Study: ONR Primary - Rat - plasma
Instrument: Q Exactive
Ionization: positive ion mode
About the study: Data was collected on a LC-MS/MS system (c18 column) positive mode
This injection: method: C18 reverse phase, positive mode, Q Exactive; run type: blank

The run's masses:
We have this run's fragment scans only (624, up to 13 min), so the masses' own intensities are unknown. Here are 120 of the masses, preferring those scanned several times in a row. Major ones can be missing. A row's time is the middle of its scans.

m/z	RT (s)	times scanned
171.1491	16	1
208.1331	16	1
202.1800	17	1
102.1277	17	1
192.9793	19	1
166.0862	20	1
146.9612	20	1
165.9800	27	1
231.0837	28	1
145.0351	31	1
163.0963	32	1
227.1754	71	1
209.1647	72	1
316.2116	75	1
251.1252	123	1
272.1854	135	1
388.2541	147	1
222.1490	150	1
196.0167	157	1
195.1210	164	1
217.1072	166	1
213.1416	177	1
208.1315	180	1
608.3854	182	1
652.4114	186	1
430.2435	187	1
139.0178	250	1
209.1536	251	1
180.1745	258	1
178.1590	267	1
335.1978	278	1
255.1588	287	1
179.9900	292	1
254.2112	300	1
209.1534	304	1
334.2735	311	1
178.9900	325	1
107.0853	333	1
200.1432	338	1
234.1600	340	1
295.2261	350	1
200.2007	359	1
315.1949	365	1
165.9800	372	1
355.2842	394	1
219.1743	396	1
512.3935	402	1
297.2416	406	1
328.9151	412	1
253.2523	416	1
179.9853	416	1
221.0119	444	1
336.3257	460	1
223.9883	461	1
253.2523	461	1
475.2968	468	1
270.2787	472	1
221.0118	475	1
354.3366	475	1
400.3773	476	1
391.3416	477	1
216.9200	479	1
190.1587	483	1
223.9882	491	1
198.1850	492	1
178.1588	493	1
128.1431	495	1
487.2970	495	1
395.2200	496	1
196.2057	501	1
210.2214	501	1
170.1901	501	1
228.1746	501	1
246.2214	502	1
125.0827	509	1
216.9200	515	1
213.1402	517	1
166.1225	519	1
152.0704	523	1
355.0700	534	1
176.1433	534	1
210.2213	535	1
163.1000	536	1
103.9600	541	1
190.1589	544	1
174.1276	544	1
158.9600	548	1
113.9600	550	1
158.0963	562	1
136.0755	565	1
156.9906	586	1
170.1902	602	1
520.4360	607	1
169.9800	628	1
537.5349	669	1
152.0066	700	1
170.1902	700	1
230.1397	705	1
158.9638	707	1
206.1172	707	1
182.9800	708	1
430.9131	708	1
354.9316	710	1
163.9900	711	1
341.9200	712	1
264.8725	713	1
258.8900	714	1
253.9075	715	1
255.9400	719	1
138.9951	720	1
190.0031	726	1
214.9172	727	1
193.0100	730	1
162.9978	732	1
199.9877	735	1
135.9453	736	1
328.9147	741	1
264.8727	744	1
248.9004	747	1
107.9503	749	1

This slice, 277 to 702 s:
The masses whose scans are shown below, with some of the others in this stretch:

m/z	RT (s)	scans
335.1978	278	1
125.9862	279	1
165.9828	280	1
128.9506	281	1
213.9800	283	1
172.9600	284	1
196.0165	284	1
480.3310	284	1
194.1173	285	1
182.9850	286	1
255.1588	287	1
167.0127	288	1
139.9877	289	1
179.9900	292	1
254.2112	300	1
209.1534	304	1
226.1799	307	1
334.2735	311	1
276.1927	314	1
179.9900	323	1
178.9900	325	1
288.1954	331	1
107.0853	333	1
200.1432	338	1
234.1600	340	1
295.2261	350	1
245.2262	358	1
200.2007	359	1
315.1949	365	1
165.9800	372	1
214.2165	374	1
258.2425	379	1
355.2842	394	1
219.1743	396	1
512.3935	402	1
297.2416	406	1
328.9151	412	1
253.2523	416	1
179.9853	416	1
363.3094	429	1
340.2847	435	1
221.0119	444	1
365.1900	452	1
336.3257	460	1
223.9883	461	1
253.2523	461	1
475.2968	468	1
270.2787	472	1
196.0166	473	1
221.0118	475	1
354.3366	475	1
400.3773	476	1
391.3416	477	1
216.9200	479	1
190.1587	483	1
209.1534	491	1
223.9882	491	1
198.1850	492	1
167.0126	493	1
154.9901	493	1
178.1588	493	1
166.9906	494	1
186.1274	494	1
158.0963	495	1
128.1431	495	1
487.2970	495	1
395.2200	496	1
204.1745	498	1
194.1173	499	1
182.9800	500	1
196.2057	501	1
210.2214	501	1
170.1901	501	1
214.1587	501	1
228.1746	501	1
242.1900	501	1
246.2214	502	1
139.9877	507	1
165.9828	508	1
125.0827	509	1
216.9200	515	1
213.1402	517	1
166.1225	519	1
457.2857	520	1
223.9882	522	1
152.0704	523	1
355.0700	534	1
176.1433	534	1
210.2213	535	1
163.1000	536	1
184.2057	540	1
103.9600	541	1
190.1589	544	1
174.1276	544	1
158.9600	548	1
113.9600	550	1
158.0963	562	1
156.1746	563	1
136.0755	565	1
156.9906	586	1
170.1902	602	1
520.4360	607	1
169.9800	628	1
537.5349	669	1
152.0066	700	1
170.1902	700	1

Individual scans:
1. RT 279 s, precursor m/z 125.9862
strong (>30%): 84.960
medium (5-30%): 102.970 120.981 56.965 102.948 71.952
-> Reads as inorganic or metal-containing ion.

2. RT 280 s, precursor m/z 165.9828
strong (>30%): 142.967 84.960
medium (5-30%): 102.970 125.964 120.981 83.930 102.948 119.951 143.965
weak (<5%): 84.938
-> Reads as inorganic or metal-containing ion.

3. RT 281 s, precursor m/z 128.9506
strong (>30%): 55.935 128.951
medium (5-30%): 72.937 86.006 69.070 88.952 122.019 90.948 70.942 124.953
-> Reads as iron adduct ion (FeC2H3NO2+).

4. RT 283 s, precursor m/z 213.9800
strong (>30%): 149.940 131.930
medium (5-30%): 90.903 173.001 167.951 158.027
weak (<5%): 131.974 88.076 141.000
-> Reads as inorganic or metal-containing ion.

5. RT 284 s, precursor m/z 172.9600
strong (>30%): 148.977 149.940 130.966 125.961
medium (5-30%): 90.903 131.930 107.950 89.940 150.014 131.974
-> Reads as inorganic or metal-containing ion.

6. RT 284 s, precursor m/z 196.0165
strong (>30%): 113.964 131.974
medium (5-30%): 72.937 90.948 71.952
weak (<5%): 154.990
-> Reads as inorganic or metal-containing ion.

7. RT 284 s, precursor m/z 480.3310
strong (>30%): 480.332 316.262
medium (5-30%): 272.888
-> The ion is C27H46NO6+. This scan alone may not settle the call.
Peak assignments: 480.332 C27H46NO6+ (precursor) | 316.262 C21H34NO+

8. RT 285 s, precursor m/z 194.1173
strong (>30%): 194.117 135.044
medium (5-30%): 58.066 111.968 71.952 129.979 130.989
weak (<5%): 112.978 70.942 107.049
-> C11H16NO2+; most likely C11H16NO2 as [M]+. No structure assigned.
Chance of each structure for C11H16NO2 [M]+: (4-carboxyphenyl)methyl-trimethylazanium, C[N+](C)(C)Cc1ccc(C(=O)O)cc1, p=48% | (3-carboxyphenyl)methyl-trimethylazanium, C[N+](C)(C)Cc1cccc(C(=O)O)c1, p=3% | not listed, p=49%
Peak assignments: 194.117 C11H16NO2+ (precursor) | 135.044 C8H7O2+ loss of C3H9N | 107.049 C7H7O+ loss of C4H9NO | 58.066 C3H8N+

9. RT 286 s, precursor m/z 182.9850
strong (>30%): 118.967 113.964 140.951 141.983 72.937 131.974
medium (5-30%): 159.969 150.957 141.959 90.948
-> Reads as inorganic or metal-containing ion.

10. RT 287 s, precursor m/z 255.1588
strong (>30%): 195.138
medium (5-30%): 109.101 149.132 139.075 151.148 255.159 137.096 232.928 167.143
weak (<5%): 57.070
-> C14H23O4+; most likely C14H22O4 as [M+H]+. No structure assigned.
Peak assignments: 255.159 C14H23O4+ (precursor) | 195.138 C12H19O2+ loss of C2H4O2 | 167.143 C11H19O+ loss of C3H4O3 | 151.148 C11H19+ | 149.132 C11H17+ | 139.075 C8H11O2+ | 137.096 C9H13O+ | 109.101 C8H13+ | 57.070 C4H9+

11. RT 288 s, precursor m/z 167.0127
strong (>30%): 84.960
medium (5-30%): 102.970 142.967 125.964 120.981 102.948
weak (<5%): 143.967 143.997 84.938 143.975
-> Reads as inorganic or metal-containing ion.

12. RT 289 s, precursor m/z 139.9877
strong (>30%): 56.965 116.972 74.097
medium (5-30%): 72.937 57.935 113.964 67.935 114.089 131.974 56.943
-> Reads as inorganic or metal-containing ion.

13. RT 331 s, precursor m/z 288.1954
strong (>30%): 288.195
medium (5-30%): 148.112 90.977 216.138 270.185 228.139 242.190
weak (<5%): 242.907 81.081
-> The ion is C18H26NO2+.
Peak assignments: 288.195 C18H26NO2+ (precursor) | 270.185 C18H24NO+ loss of H2O | 242.190 C17H24N+ loss of CH2O2 | 228.139 C15H18NO+ loss of C3H8O | 216.138 C14H18NO+ loss of C4H8O | 148.112 C10H14N+

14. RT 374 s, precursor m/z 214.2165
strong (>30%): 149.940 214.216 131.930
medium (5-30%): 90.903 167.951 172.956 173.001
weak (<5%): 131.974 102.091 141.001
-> Reads as inorganic or metal-containing ion.

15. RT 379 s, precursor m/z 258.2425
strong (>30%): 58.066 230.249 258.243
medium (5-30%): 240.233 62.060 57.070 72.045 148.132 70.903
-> C15H32NO2+; most likely C15H31NO2 as [M+H]+. No structure assigned.
Chance of each structure for C15H31NO2 [M+H]+: CCCCCCCCCCCCN(C=O)CCO (in silico), p=20% | not listed, p=80%
Peak assignments: 258.243 C15H32NO2+ (precursor) | 240.233 C15H30NO+ loss of H2O | 230.249 C14H32NO+ loss of CO | 72.045 C3H6NO+ | 62.060 C2H8NO+ | 58.066 C3H8N+ | 57.070 C4H9+

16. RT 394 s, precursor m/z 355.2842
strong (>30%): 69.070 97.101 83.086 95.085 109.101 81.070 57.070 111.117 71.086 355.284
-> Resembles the [M+H-H2O]+ spectrum of MG 18:1 (m/z 339.2894); the precursor differs by +O. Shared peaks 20, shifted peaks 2. Ion formula C21H39O4+. Probably an extra oxygen (hydroxylated or oxidized form); the site is not known. The formula is firmer than the structure.
Peak assignments: 355.284 C21H39O4+ (precursor) | 111.117 C8H15+ | 109.101 C8H13+ | 97.101 C7H13+ | 95.085 C7H11+ | 83.086 C6H11+ | 81.070 C6H9+ | 71.086 C5H11+ | 69.070 C5H9+ | 57.070 C4H9+

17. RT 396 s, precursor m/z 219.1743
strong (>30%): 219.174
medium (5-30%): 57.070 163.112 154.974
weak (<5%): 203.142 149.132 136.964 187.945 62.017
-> C15H23O+; most likely C15H22O as [M+H]+. No structure assigned.
Chance of each structure for C15H22O [M+H]+: 3,5-Di-tert-butylbenzaldehyde, CC(C)(C)c1cc(C=O)cc(C(C)(C)C)c1, p=18% | not listed, p=82%
Peak assignments: 219.174 C15H23O+ (precursor) | 203.142 C14H19O+ loss of CH4 | 163.112 C11H15O+ loss of C4H8 | 149.132 C11H17+ loss of C4H6O | 57.070 C4H9+

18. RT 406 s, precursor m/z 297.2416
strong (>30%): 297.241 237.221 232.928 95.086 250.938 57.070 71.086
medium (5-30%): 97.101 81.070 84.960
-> The ion is C18H33O3+.
Peak assignments: 297.241 C18H33O3+ (precursor) | 237.221 C16H29O+ loss of C2H4O2 | 97.101 C7H13+ | 95.086 C7H11+ | 81.070 C6H9+ | 71.086 C5H11+ | 57.070 C4H9+

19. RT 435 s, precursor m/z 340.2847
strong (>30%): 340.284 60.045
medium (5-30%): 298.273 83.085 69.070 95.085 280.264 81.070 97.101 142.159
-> The ion is C20H38NO3+.
Peak assignments: 340.284 C20H38NO3+ (precursor) | 298.273 C18H36NO2+ loss of C2H2O | 280.264 C18H34NO+ loss of C2H4O2 | 142.159 C9H20N+ | 97.101 C7H13+ | 95.085 C7H11+ | 83.085 C6H11+ | 81.070 C6H9+ | 69.070 C5H9+ | 60.045 C2H6NO+

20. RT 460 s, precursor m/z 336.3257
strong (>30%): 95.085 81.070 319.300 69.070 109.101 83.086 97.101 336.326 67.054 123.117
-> The ion is C22H42NO+.
Peak assignments: 336.326 C22H42NO+ (precursor) | 319.300 C22H39O+ loss of NH3 | 123.117 C9H15+ | 109.101 C8H13+ | 97.101 C7H13+ | 95.085 C7H11+ | 83.086 C6H11+ | 81.070 C6H9+ | 69.070 C5H9+ | 67.054 C5H7+

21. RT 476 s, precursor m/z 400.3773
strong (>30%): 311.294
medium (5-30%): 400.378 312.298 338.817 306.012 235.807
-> Tentative composition C24H50NO3+.
Peak assignments: 400.378 C24H50NO3+ (precursor) | 311.294 C20H39O2+ loss of C4H11NO

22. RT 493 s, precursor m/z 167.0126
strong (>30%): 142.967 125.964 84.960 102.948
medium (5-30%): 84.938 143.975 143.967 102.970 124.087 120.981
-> Not annotated.

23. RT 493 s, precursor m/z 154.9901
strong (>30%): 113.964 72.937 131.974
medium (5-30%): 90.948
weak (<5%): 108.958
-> Reads as inorganic or metal-containing ion.

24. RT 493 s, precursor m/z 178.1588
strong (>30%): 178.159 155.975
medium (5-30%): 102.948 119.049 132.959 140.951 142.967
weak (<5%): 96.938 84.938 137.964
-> Tentative composition C12H20N+. The call may need more than this one scan.

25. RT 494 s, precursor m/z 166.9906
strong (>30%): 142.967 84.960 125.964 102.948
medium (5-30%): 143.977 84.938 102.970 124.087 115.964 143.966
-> Reads as inorganic or metal-containing ion.

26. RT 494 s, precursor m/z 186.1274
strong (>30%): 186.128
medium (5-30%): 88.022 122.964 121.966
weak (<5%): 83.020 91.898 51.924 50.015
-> Reads as inorganic or metal-containing ion. This scan alone may not settle the call.

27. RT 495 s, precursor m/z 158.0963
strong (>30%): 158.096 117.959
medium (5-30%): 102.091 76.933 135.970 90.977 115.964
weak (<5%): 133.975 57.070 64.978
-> Reads as inorganic or metal-containing ion.

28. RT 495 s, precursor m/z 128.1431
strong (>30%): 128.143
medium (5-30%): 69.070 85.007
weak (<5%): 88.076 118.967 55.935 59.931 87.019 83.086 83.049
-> The ion is C8H18N+.

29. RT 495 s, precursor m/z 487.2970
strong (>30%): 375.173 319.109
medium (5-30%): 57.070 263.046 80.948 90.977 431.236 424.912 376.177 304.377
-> Tentatively CC(C)(C)c1cc2c(c(C(C)(C)C)c1)OP(=O)(O)Oc1c(cc(C(C)(C)C)cc1C(C)(C)C)C2 (C29H43O4P, [M+H]+). Class: Organic phosphoric acids and derivatives.
Chance of each structure for C29H43O4P [M+H]+: CC(C)(C)c1cc2c(c(C(C)(C)C)c1)OP(=O)(O)Oc1c(cc(C(C)(C)C)cc1C(C)(C)C)C2, p=51% | CC(C)(C)c1ccc2c(C(C)(C)C)c1Cc1c(C(C)(C)C)ccc(c1C(C)(C)C)OP(=O)(O)O2, p=4% | COP1(=O)Oc2c(cc(C(C)(C)C)cc2C(C)(C)C)-c2cc(C(C)(C)C)cc(C(C)(C)C)c2O1, p=4% | CC(C)(C)c1cc2c(c(C(C)(C)C)c1)Cc1c(cc(C(C)(C)C)cc1C(C)(C)C)OP(=O)(O)O2, p=4% | not listed, p=37%
Peak assignments: 431.236 C25H36O4P+ loss of C4H8 | 375.173 C21H28O4P+ | 319.109 C17H20O4P+ | 263.046 C13H12O4P+ | 57.070 C4H9+

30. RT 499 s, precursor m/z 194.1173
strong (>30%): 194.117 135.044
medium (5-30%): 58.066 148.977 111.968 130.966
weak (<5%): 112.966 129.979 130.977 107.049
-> Tentatively (4-carboxyphenyl)methyl-trimethylazanium, C[N+](C)(C)Cc1ccc(C(=O)O)cc1 (C11H16NO2, [M]+).
Chance of each structure for C11H16NO2 [M]+: (4-carboxyphenyl)methyl-trimethylazanium, C[N+](C)(C)Cc1ccc(C(=O)O)cc1, p=53% | not listed, p=47%
Peak assignments: 194.117 C11H16NO2+ (precursor) | 135.044 C8H7O2+ loss of C3H9N | 107.049 C7H7O+ loss of C4H9NO | 58.066 C3H8N+

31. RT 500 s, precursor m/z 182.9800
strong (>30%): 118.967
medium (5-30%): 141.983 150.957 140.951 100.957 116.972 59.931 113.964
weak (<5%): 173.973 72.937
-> Reads as inorganic or metal-containing ion.

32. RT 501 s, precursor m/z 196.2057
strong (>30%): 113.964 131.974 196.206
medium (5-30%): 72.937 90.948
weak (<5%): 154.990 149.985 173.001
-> Reads as inorganic or metal-containing ion.

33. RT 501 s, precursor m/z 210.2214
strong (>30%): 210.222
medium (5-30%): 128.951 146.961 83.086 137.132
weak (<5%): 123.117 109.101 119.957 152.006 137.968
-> Tentative composition C14H28N+. The call may need more than this one scan.

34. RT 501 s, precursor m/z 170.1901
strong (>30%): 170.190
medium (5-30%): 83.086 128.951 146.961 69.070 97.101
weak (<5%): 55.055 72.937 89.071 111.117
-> The ion is C11H24N+.
Peak assignments: 170.190 C11H24N+ (precursor) | 111.117 C8H15+ loss of C3H9N | 97.101 C7H13+ loss of C4H11N | 83.086 C6H11+ loss of C5H13N | 69.070 C5H9+ | 55.055 C4H7+

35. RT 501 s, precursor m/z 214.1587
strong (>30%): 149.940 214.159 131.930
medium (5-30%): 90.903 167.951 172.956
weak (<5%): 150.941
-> Reads as inorganic or metal-containing ion.

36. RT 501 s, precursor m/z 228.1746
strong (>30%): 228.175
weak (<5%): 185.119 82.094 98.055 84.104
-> C16H22N+; most likely C16H21N as [M+H]+. No structure assigned.

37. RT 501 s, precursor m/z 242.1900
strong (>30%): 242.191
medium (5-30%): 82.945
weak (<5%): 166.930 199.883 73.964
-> Tentative composition C17H24N+.

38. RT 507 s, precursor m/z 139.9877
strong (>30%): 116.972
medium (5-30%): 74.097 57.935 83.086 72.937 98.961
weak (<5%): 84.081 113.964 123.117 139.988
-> Reads as inorganic or metal-containing ion.

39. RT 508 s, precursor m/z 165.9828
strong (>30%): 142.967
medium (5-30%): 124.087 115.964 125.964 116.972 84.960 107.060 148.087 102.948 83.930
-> Reads as inorganic or metal-containing ion. This scan alone may not settle the call.

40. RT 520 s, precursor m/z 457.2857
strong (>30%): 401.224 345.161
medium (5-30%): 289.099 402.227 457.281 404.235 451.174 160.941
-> Tentative composition C28H42O3P+.
Chance of each structure for C28H41O3P [M+H]+: CC(C)(C)c1cc(C(C)(C)C)c2op(O)oc3c(C(C)(C)C)cc(C(C)(C)C)cc3c2c1, p=27% | not listed, p=73%
Peak assignments: 401.224 C24H34O3P+ loss of C4H8 | 345.161 C20H26O3P+ | 289.099 C16H18O3P+

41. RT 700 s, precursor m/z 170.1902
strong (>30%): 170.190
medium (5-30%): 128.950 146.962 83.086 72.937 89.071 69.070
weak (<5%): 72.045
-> The ion is C11H24N+.

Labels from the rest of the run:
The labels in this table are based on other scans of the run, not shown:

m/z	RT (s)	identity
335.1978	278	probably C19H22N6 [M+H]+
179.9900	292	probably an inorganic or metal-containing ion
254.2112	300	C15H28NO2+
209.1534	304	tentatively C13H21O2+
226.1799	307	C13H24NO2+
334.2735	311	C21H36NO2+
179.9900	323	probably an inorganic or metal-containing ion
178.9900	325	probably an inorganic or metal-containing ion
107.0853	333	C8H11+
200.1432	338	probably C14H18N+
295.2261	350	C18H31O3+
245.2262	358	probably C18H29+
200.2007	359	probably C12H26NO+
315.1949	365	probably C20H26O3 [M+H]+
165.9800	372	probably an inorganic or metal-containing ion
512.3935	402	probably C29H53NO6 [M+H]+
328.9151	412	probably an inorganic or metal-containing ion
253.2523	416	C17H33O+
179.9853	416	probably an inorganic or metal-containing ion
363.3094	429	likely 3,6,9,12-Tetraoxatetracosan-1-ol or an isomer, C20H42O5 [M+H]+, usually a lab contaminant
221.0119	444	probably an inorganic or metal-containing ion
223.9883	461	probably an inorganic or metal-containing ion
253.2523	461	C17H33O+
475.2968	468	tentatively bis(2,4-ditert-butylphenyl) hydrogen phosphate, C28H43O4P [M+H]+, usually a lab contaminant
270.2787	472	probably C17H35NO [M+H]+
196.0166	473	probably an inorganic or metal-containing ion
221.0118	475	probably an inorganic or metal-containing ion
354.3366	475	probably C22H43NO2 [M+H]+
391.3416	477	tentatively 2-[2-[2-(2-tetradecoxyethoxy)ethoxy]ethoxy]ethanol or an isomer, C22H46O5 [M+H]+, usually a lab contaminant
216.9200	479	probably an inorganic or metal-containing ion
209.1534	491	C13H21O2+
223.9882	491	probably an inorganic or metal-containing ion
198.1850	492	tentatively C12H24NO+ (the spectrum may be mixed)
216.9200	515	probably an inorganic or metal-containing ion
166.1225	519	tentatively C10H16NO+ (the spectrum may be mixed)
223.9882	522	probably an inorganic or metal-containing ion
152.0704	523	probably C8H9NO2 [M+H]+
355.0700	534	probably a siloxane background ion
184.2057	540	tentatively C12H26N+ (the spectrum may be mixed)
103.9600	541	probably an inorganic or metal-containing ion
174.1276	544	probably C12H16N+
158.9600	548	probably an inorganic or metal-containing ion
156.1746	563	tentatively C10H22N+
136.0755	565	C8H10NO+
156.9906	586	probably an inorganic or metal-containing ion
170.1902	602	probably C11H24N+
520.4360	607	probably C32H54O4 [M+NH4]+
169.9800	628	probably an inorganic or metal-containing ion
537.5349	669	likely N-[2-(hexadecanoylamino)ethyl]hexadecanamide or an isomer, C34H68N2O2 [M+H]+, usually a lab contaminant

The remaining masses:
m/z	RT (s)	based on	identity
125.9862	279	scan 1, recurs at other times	probably an inorganic or metal-containing ion (perhaps background, or a peak's tail)
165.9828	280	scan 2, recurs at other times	probably an inorganic or metal-containing ion (perhaps background, or a peak's tail)
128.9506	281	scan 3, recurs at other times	probably an iron adduct ion (perhaps background, or a peak's tail)
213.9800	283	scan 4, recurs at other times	probably an inorganic or metal-containing ion (perhaps background, or a peak's tail)
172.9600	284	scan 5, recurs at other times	probably an inorganic or metal-containing ion (perhaps background, or a peak's tail)
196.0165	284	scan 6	probably an inorganic or metal-containing ion
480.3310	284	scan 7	probably C27H46NO6+
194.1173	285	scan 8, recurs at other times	probably C11H16NO2 [M]+ (perhaps background, or a peak's tail)
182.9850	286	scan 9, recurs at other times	probably an inorganic or metal-containing ion (perhaps background, or a peak's tail)
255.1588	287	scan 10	probably C14H22O4 [M+H]+
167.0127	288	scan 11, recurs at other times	probably an inorganic or metal-containing ion (perhaps background, or a peak's tail)
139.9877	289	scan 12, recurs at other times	probably an inorganic or metal-containing ion (perhaps background, or a peak's tail)
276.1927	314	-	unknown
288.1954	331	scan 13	C18H26NO2+
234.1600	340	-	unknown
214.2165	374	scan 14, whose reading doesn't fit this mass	unknown
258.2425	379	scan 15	probably C15H31NO2 [M+H]+
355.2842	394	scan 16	C21H39O4+
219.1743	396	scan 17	probably C15H22O [M+H]+
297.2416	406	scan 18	C18H33O3+
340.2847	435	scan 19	C20H38NO3+
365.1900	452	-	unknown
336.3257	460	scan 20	C22H42NO+
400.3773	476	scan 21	tentatively C24H50NO3+
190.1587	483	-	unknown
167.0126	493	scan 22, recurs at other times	unknown (perhaps background, or a peak's tail)
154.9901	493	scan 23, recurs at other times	probably an inorganic or metal-containing ion (perhaps background, or a peak's tail)
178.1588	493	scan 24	tentatively C12H20N+
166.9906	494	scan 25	probably an inorganic or metal-containing ion
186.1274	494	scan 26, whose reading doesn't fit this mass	unknown
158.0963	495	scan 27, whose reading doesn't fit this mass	unknown
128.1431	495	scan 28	probably C8H18N+
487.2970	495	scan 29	tentatively CC(C)(C)c1cc2c(c(C(C)(C)C)c1)OP(=O)(O)Oc1c(cc(C(C)(C)C)cc1C(C)(C)C)C2, C29H43O4P [M+H]+, usually a lab contaminant
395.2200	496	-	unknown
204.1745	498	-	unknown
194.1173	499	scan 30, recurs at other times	tentatively (4-carboxyphenyl)methyl-trimethylazanium, C11H16NO2 [M]+, usually a lab contaminant (perhaps background, or a peak's tail)
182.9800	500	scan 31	probably an inorganic or metal-containing ion
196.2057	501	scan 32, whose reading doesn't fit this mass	unknown
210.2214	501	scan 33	tentatively C14H28N+
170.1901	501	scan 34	C11H24N+
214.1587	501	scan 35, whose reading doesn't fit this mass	unknown
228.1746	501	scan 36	probably C16H21N [M+H]+
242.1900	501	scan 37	tentatively C17H24N+
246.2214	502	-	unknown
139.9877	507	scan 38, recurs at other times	probably an inorganic or metal-containing ion (perhaps background, or a peak's tail)
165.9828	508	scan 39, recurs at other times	probably an inorganic or metal-containing ion (perhaps background, or a peak's tail)
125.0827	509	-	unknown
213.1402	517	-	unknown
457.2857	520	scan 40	tentatively C28H42O3P+
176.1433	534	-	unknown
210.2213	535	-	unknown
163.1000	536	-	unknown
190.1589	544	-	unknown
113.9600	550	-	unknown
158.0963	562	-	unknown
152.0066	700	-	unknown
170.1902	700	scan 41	probably C11H24N+